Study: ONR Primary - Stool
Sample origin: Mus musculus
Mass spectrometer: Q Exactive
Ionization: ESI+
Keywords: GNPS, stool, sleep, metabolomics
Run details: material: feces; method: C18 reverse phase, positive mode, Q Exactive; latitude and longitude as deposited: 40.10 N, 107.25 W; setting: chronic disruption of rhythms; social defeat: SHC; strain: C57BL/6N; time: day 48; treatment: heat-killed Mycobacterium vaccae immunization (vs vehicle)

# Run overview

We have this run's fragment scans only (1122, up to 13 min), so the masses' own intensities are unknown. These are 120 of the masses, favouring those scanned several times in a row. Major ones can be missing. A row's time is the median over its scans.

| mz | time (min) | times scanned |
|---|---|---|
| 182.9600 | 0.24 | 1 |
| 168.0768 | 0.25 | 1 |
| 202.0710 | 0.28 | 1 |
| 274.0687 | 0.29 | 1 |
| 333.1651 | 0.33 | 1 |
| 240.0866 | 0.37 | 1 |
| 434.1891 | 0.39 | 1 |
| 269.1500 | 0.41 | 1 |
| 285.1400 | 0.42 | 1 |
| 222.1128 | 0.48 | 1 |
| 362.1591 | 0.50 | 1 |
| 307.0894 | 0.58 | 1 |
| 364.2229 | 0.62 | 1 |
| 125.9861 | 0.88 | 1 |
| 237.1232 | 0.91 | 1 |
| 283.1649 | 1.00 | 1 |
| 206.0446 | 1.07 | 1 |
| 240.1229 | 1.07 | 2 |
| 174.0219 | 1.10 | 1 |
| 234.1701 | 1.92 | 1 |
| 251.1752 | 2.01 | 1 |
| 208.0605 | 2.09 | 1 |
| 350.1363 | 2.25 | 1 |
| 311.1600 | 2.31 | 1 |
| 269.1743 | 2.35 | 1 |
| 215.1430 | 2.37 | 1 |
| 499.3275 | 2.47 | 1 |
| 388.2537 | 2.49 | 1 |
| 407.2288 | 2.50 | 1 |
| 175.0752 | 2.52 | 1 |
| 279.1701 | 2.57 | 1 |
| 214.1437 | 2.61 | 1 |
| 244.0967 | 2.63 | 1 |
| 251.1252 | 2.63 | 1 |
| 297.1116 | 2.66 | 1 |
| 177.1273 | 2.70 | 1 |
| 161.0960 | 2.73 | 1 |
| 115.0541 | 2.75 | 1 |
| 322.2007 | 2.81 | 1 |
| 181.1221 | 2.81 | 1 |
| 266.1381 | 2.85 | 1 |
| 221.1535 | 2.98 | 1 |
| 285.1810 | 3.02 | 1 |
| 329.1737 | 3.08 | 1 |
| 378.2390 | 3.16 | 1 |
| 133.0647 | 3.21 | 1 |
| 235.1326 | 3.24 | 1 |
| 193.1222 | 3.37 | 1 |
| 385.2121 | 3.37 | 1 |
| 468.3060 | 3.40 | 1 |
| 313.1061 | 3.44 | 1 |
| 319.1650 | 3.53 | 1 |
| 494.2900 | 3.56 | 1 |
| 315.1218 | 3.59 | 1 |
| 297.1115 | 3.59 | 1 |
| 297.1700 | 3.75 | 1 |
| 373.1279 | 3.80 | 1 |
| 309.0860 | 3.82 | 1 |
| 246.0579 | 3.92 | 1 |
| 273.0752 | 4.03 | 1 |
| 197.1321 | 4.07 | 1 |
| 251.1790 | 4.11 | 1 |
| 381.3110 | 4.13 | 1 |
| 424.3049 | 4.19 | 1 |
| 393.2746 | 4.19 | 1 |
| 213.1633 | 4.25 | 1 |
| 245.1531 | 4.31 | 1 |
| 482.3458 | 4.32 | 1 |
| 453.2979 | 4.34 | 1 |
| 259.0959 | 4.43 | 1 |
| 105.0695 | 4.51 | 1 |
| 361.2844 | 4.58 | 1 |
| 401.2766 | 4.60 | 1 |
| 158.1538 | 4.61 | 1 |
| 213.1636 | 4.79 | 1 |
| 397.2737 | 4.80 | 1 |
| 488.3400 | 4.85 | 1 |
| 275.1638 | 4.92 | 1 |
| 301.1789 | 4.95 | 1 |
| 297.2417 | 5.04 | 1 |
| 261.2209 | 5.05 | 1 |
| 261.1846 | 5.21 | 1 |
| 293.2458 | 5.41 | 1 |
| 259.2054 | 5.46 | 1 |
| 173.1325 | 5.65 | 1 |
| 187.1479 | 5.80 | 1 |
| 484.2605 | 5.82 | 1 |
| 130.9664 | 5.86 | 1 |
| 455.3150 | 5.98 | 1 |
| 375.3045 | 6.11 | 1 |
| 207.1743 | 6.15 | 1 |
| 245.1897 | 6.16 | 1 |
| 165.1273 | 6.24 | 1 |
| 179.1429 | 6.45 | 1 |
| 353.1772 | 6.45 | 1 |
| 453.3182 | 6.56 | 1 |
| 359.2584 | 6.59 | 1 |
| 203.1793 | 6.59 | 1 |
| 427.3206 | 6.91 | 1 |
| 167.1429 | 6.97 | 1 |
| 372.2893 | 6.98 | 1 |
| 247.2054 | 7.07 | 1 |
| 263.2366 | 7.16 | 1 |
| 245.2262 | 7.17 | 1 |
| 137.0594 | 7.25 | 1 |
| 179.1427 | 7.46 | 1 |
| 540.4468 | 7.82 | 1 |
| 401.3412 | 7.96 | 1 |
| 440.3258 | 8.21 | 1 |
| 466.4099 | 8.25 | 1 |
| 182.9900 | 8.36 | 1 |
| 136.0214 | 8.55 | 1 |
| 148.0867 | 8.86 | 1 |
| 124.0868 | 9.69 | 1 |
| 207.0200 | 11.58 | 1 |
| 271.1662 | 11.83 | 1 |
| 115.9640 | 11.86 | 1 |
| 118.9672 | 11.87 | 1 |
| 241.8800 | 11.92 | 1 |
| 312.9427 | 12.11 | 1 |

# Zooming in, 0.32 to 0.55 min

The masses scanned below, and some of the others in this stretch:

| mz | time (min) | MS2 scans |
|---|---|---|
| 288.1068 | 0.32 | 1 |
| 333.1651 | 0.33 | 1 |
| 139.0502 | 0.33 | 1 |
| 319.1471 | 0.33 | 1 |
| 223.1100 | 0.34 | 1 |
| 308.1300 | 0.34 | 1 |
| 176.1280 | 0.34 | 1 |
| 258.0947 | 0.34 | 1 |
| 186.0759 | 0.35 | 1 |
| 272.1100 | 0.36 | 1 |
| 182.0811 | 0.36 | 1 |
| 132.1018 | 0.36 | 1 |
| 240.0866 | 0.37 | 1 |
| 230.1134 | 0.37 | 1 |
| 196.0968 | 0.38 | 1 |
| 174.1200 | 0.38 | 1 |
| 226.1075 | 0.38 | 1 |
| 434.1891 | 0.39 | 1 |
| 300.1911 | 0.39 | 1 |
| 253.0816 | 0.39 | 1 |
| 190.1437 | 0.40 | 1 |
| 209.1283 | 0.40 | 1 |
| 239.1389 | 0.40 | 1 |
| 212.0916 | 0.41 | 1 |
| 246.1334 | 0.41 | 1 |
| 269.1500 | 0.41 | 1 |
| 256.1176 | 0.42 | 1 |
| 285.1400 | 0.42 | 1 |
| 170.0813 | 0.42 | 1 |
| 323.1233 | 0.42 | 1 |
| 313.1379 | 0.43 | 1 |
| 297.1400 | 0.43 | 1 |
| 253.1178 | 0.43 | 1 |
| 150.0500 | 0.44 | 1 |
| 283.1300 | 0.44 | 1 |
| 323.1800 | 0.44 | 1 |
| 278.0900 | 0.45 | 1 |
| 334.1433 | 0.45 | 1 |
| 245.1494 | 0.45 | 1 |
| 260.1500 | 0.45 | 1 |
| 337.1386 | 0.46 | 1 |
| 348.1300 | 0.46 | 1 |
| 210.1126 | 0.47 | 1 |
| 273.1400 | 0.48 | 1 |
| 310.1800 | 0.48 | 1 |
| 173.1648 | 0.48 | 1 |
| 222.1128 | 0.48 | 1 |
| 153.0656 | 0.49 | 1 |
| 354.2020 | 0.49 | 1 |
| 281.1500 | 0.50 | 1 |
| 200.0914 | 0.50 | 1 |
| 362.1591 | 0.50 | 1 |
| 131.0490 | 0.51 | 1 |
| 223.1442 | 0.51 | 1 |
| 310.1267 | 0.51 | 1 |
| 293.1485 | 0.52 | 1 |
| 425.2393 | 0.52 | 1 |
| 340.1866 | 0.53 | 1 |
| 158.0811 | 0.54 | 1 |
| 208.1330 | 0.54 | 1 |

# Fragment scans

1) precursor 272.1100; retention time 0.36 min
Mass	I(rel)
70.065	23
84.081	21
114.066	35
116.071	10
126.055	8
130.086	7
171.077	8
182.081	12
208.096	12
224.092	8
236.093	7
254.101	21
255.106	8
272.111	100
Neutral losses: H2O to 254.101. Best ion formula, uncertain: C10H19NNaO6+. Another ion of the same compound would help confirm this. (p = 0.87)

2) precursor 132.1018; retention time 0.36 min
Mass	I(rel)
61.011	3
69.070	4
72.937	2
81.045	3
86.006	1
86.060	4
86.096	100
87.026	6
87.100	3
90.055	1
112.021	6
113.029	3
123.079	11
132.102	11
Neutral losses: CH2O2 to 86.096. Tentatively Leucine, CC(C)CC(N)C(=O)O or a related isomer (C6H13NO2, [M+H]+). (p = 0.61)

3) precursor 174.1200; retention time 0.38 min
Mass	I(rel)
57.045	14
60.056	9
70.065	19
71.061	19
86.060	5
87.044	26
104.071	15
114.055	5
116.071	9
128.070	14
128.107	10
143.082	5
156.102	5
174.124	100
No confident formula. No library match.

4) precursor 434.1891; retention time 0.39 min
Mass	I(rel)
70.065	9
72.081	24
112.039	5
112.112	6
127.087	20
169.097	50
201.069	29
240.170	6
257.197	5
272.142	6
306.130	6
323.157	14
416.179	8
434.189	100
Neutral losses: H2O to 416.179. C17H32N5O4S2+; most likely C17H31N5O4S2 as [M+H]+. No structure assigned. (p = 0.87)

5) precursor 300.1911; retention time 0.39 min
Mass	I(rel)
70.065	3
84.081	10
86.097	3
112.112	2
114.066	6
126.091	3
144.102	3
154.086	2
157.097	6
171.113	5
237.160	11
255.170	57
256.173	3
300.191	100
Neutral losses: CH3NO to 255.170. Best ion formula, uncertain: C14H26N3O4+. A better scan would help confirm this. (p = 0.68)

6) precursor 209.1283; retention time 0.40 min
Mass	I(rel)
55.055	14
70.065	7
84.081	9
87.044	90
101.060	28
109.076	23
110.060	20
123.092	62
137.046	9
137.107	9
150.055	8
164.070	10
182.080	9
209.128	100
Best ion formula, uncertain: C11H17N2O2+. (p = 0.78)

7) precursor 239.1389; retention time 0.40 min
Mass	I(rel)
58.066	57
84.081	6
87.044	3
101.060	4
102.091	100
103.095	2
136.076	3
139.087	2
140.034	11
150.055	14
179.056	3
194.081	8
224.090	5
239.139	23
C12H19N2O3+; most likely C12H18N2O3 as [M+H]+. No structure assigned. A better scan would help confirm this. (p = 0.84)

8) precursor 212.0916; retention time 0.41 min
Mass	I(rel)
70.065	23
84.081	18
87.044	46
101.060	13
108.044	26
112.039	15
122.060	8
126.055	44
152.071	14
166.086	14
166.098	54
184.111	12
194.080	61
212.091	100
Neutral losses: CH2O2 to 166.086, C2H4O2 to 152.071. C10H14NO4+; most likely C10H13NO4 as [M+H]+. No structure assigned. (p = 0.78).
Candidates for C10H13NO4 [M+H]+, with the chance of each:
- 0.14 4-[2-formyl-5-(hydroxymethyl)pyrrol-1-yl]butanoic acid, O=Cc1ccc(CO)n1CCCC(=O)O
- 0.86 not listed

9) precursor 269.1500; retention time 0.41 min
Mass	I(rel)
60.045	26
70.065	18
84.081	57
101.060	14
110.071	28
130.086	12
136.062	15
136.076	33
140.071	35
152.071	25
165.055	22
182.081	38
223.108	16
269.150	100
Neutral losses: C2H6O to 223.108. Fragments with one fitting formula: 140.071 C7H10NO2+, 136.076 C8H10NO+, 84.081 C5H10N+, 60.045 C2H6NO+. Ranked ion formulas (unconfirmed): C13H21N2O4+, score 0.73. The first would be C13H20N2O4 as [M+H]+. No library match.

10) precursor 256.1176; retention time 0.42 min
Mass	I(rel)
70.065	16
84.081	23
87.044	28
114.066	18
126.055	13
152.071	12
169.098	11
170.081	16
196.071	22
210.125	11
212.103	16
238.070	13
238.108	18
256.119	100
Neutral losses: H2O to 238.108. C12H18NO5+; most likely C12H17NO5 as [M+H]+. No structure assigned. A better scan would help confirm this. (p = 0.71)

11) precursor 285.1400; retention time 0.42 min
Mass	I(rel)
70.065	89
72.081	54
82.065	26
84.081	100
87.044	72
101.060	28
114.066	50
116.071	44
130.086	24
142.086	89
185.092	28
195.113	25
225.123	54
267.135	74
Fragments with one fitting formula: 116.071 C5H10NO2+, 114.066 C4H8N3O+, 84.081 C5H10N+, 72.081 C4H10N+, 70.065 C4H8N+. No confident formula. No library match.

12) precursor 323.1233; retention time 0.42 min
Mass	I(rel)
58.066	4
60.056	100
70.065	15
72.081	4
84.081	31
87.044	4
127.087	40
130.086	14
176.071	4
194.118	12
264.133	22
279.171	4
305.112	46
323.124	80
Neutral losses: H2O to 305.112. Best ion formula, uncertain: C15H19N2O6+. A better scan would help confirm this. (p = 0.75)

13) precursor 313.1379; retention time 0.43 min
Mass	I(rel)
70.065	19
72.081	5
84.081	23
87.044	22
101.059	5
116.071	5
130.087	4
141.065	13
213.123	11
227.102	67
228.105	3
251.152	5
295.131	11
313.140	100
Best ion formula, uncertain: C14H21N2O6+. (p = 0.64)

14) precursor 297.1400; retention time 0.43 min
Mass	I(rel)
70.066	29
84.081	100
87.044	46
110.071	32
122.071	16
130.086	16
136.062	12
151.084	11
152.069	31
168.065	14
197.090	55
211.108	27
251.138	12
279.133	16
Fragments with one fitting formula: 136.062 C5H6N5+, 130.086 C6H12NO2+, 87.044 C4H7O2+, 84.081 C5H10N+, 70.066 C4H8N+. No confident formula. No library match.

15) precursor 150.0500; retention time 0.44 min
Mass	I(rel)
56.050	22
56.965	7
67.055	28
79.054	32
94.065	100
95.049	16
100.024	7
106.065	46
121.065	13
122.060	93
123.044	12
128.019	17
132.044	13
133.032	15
Fragments with one fitting formula: 79.054 C6H7+. No confident formula. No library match.

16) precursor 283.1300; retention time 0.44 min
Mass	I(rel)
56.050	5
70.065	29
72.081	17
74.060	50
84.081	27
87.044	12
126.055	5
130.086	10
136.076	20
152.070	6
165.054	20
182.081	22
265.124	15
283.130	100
Fragments with one fitting formula: 136.076 C8H10NO+, 84.081 C5H10N+, 74.060 C3H8NO+, 72.081 C4H10N+, 70.065 C4H8N+. No confident formula. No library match.

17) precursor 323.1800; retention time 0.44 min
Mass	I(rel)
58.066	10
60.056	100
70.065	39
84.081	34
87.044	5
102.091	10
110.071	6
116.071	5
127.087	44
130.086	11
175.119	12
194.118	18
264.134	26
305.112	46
Fragments with one fitting formula: 130.086 C6H12NO2+, 127.087 C6H11N2O+, 84.081 C5H10N+, 70.065 C4H8N+, 58.066 C3H8N+. No confident formula. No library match.

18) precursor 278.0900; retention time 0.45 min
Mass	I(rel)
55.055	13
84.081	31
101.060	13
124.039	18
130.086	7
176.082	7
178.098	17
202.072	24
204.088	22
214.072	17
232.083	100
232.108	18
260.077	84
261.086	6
Fragments with one fitting formula: 130.086 C6H12NO2+, 124.039 C6H6NO2+, 101.060 C5H9O2+, 84.081 C5H10N+, 55.055 C4H7+. No confident formula. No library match.

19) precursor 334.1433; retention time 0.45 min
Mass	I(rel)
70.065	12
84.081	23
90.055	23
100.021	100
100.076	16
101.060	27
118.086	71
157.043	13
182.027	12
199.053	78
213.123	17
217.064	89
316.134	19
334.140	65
Neutral losses: H2O to 316.134. Fragments with one fitting formula: 118.086 C5H12NO2+, 101.060 C5H9O2+, 100.076 C5H10NO+, 90.055 C3H8NO2+, 84.081 C5H10N+. Ranked ion formulas (unconfirmed): C13H24N3O5S+, score 0.66. The first would be C13H23N3O5S as [M+H]+. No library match.

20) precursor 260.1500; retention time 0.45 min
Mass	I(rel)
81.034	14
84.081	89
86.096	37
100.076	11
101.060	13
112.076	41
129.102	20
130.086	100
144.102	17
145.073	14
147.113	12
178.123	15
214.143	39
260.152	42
Best ion formula, uncertain: C12H22NO5+. (p = 0.74)

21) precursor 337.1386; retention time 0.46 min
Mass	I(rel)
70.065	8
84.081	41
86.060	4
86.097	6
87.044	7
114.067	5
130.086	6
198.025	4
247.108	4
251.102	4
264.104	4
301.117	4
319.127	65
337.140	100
Neutral losses: H2O to 319.127. Best ion formula, uncertain: C16H21N2O6+. This spectrum alone may not be enough to confirm it.

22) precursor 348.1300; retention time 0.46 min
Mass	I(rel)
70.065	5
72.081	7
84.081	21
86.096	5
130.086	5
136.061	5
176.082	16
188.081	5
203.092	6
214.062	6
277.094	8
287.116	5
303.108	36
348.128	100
Neutral losses: CH3NO to 303.108. Fragments with one fitting formula: 136.061 C5H6N5+, 130.086 C6H12NO2+, 86.096 C5H12N+, 84.081 C5H10N+, 72.081 C4H10N+. Ranked ion formulas (unconfirmed): C15H18N5O5+, score 0.71. The first would be C15H17N5O5 as [M+H]+. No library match.

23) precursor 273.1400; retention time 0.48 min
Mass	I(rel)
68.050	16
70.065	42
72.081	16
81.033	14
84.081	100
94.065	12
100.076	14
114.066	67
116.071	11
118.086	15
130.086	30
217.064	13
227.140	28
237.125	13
Fragments with one fitting formula: 118.086 C5H12NO2+, 84.081 C5H10N+, 72.081 C4H10N+, 70.065 C4H8N+, 68.050 C4H6N+. No confident formula. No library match.

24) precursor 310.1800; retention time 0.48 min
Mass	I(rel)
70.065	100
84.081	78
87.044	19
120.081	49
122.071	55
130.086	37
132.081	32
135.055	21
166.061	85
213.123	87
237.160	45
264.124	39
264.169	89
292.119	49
Fragments with one fitting formula: 130.086 C6H12NO2+, 122.071 C6H8N3+, 120.081 C8H10N+, 84.081 C5H10N+, 70.065 C4H8N+. No confident formula. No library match.

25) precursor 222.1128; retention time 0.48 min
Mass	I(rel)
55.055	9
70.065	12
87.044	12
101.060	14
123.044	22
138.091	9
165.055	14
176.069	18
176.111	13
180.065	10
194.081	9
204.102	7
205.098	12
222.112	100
Neutral losses: H2O to 204.102, C2H4 to 194.081, C3H6 to 180.065. Best ion formula, uncertain: C12H16NO3+. (p = 0.69).
Candidates for C12H15NO3 [M+H]+, with the chance of each:
- 0.21 2-(cyclopropylamino)-3-(4-hydroxyphenyl)propanoic acid, O=C(O)C(Cc1ccc(O)cc1)NC1CC1
- 0.04 3-(4-hydroxyphenyl)-2-(prop-2-enylamino)propanoic acid, C=CCNC(Cc1ccc(O)cc1)C(=O)O
- 0.75 not listed

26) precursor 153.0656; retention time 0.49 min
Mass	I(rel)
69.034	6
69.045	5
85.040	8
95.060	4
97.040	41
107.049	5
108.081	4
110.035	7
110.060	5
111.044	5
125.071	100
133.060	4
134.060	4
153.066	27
Composition C7H9N2O2+; not identified further. (p = 1.00).
Candidates for C7H10N2O3 [M+H-H2O]+, with the chance of each:
- 0.18 4-(2-oxo-1H-imidazol-3-yl)butanoic acid, O=C(O)CCCn1cc[nH]c1=O
- 0.82 not listed

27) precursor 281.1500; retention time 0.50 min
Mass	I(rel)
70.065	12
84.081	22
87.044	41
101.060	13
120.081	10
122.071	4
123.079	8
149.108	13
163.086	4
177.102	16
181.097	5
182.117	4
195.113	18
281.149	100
Neutral losses: C5H8O4 to 149.108. Best ion formula, uncertain: C14H21N2O4+. A better scan would help confirm this. (p = 0.62)

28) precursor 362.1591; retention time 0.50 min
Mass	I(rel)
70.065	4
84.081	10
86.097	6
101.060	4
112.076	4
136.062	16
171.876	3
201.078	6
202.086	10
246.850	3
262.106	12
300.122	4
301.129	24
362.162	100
Fragments with one fitting formula: 136.062 C5H6N5+, 112.076 C6H10NO+, 101.060 C5H9O2+, 86.097 C5H12N+, 84.081 C5H10N+. No confident formula. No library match.

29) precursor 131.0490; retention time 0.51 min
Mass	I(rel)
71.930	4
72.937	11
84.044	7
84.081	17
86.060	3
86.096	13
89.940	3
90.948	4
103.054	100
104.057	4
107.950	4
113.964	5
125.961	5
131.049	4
Neutral losses: CO to 103.054. Fragments with one fitting formula: 103.054 C8H7+, 84.081 C5H10N+. No confident formula. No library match.

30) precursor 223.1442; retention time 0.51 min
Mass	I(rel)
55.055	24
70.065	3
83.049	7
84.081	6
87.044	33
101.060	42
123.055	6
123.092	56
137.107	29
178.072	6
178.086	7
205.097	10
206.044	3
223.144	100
Neutral losses: C2H7N to 178.086. Best ion formula, uncertain: C12H19N2O2+. A better scan would help confirm this. (p = 0.82)

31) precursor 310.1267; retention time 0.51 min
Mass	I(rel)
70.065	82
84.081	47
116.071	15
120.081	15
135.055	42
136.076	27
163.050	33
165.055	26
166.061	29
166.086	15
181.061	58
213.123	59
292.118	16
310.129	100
Best ion formula, uncertain: C15H20NO6+. A better scan would help confirm this. (p = 0.69)

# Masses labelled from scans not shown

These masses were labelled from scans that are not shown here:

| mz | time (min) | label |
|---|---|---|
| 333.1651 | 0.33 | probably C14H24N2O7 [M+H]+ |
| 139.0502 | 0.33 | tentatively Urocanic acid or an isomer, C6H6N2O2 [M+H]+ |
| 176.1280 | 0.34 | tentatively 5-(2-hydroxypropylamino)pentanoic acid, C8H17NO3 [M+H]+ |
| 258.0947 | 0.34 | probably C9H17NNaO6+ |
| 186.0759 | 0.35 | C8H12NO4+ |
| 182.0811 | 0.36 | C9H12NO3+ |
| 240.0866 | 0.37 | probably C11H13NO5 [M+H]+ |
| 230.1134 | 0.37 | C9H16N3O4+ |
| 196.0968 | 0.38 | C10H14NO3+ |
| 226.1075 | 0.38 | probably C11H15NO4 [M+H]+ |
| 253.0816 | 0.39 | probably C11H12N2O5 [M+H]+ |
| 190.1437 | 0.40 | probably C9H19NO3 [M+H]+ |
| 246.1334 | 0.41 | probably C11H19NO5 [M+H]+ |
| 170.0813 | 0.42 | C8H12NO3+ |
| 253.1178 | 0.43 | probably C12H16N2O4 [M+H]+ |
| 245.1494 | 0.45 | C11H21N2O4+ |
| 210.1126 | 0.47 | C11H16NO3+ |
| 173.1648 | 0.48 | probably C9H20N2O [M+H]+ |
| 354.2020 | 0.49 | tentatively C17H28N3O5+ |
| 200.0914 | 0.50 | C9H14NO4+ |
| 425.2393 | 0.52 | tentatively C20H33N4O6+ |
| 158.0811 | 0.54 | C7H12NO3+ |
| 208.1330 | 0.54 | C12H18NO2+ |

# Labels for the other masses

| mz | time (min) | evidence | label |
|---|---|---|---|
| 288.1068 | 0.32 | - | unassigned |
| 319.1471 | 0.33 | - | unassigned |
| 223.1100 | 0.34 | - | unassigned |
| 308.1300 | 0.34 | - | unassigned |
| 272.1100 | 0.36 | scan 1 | tentatively C10H19NNaO6+ |
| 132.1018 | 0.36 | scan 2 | tentatively Leucine or an isomer, C6H13NO2 [M+H]+ |
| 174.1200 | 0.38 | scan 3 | unassigned |
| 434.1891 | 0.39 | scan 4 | probably C17H31N5O4S2 [M+H]+ |
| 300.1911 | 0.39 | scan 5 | tentatively C14H26N3O4+ |
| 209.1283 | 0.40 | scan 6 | tentatively C11H17N2O2+ |
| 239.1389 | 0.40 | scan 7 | probably C12H18N2O3 [M+H]+ |
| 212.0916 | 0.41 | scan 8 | probably C10H13NO4 [M+H]+ |
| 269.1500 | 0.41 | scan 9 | unassigned |
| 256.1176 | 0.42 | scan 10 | probably C12H17NO5 [M+H]+ |
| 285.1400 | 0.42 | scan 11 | unassigned |
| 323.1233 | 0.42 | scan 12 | tentatively C15H19N2O6+ |
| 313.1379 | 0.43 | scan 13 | tentatively C14H21N2O6+ |
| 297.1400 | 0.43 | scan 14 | unassigned |
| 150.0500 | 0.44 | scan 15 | unassigned |
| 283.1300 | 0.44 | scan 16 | unassigned |
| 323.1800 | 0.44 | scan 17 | unassigned |
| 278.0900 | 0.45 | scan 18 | unassigned |
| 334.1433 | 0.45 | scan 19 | unassigned |
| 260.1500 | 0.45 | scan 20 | tentatively C12H22NO5+ |
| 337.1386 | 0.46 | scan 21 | tentatively C16H21N2O6+ |
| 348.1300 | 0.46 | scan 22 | unassigned |
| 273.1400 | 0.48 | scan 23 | unassigned |
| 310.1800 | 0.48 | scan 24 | unassigned |
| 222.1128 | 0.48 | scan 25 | tentatively C12H16NO3+ |
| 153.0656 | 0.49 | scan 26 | C7H9N2O2+ |
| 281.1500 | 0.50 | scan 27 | tentatively C14H21N2O4+ |
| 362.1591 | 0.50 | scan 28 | unassigned |
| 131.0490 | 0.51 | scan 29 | unassigned |
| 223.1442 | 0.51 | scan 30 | tentatively C12H19N2O2+ |
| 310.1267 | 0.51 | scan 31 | tentatively C15H20NO6+ |
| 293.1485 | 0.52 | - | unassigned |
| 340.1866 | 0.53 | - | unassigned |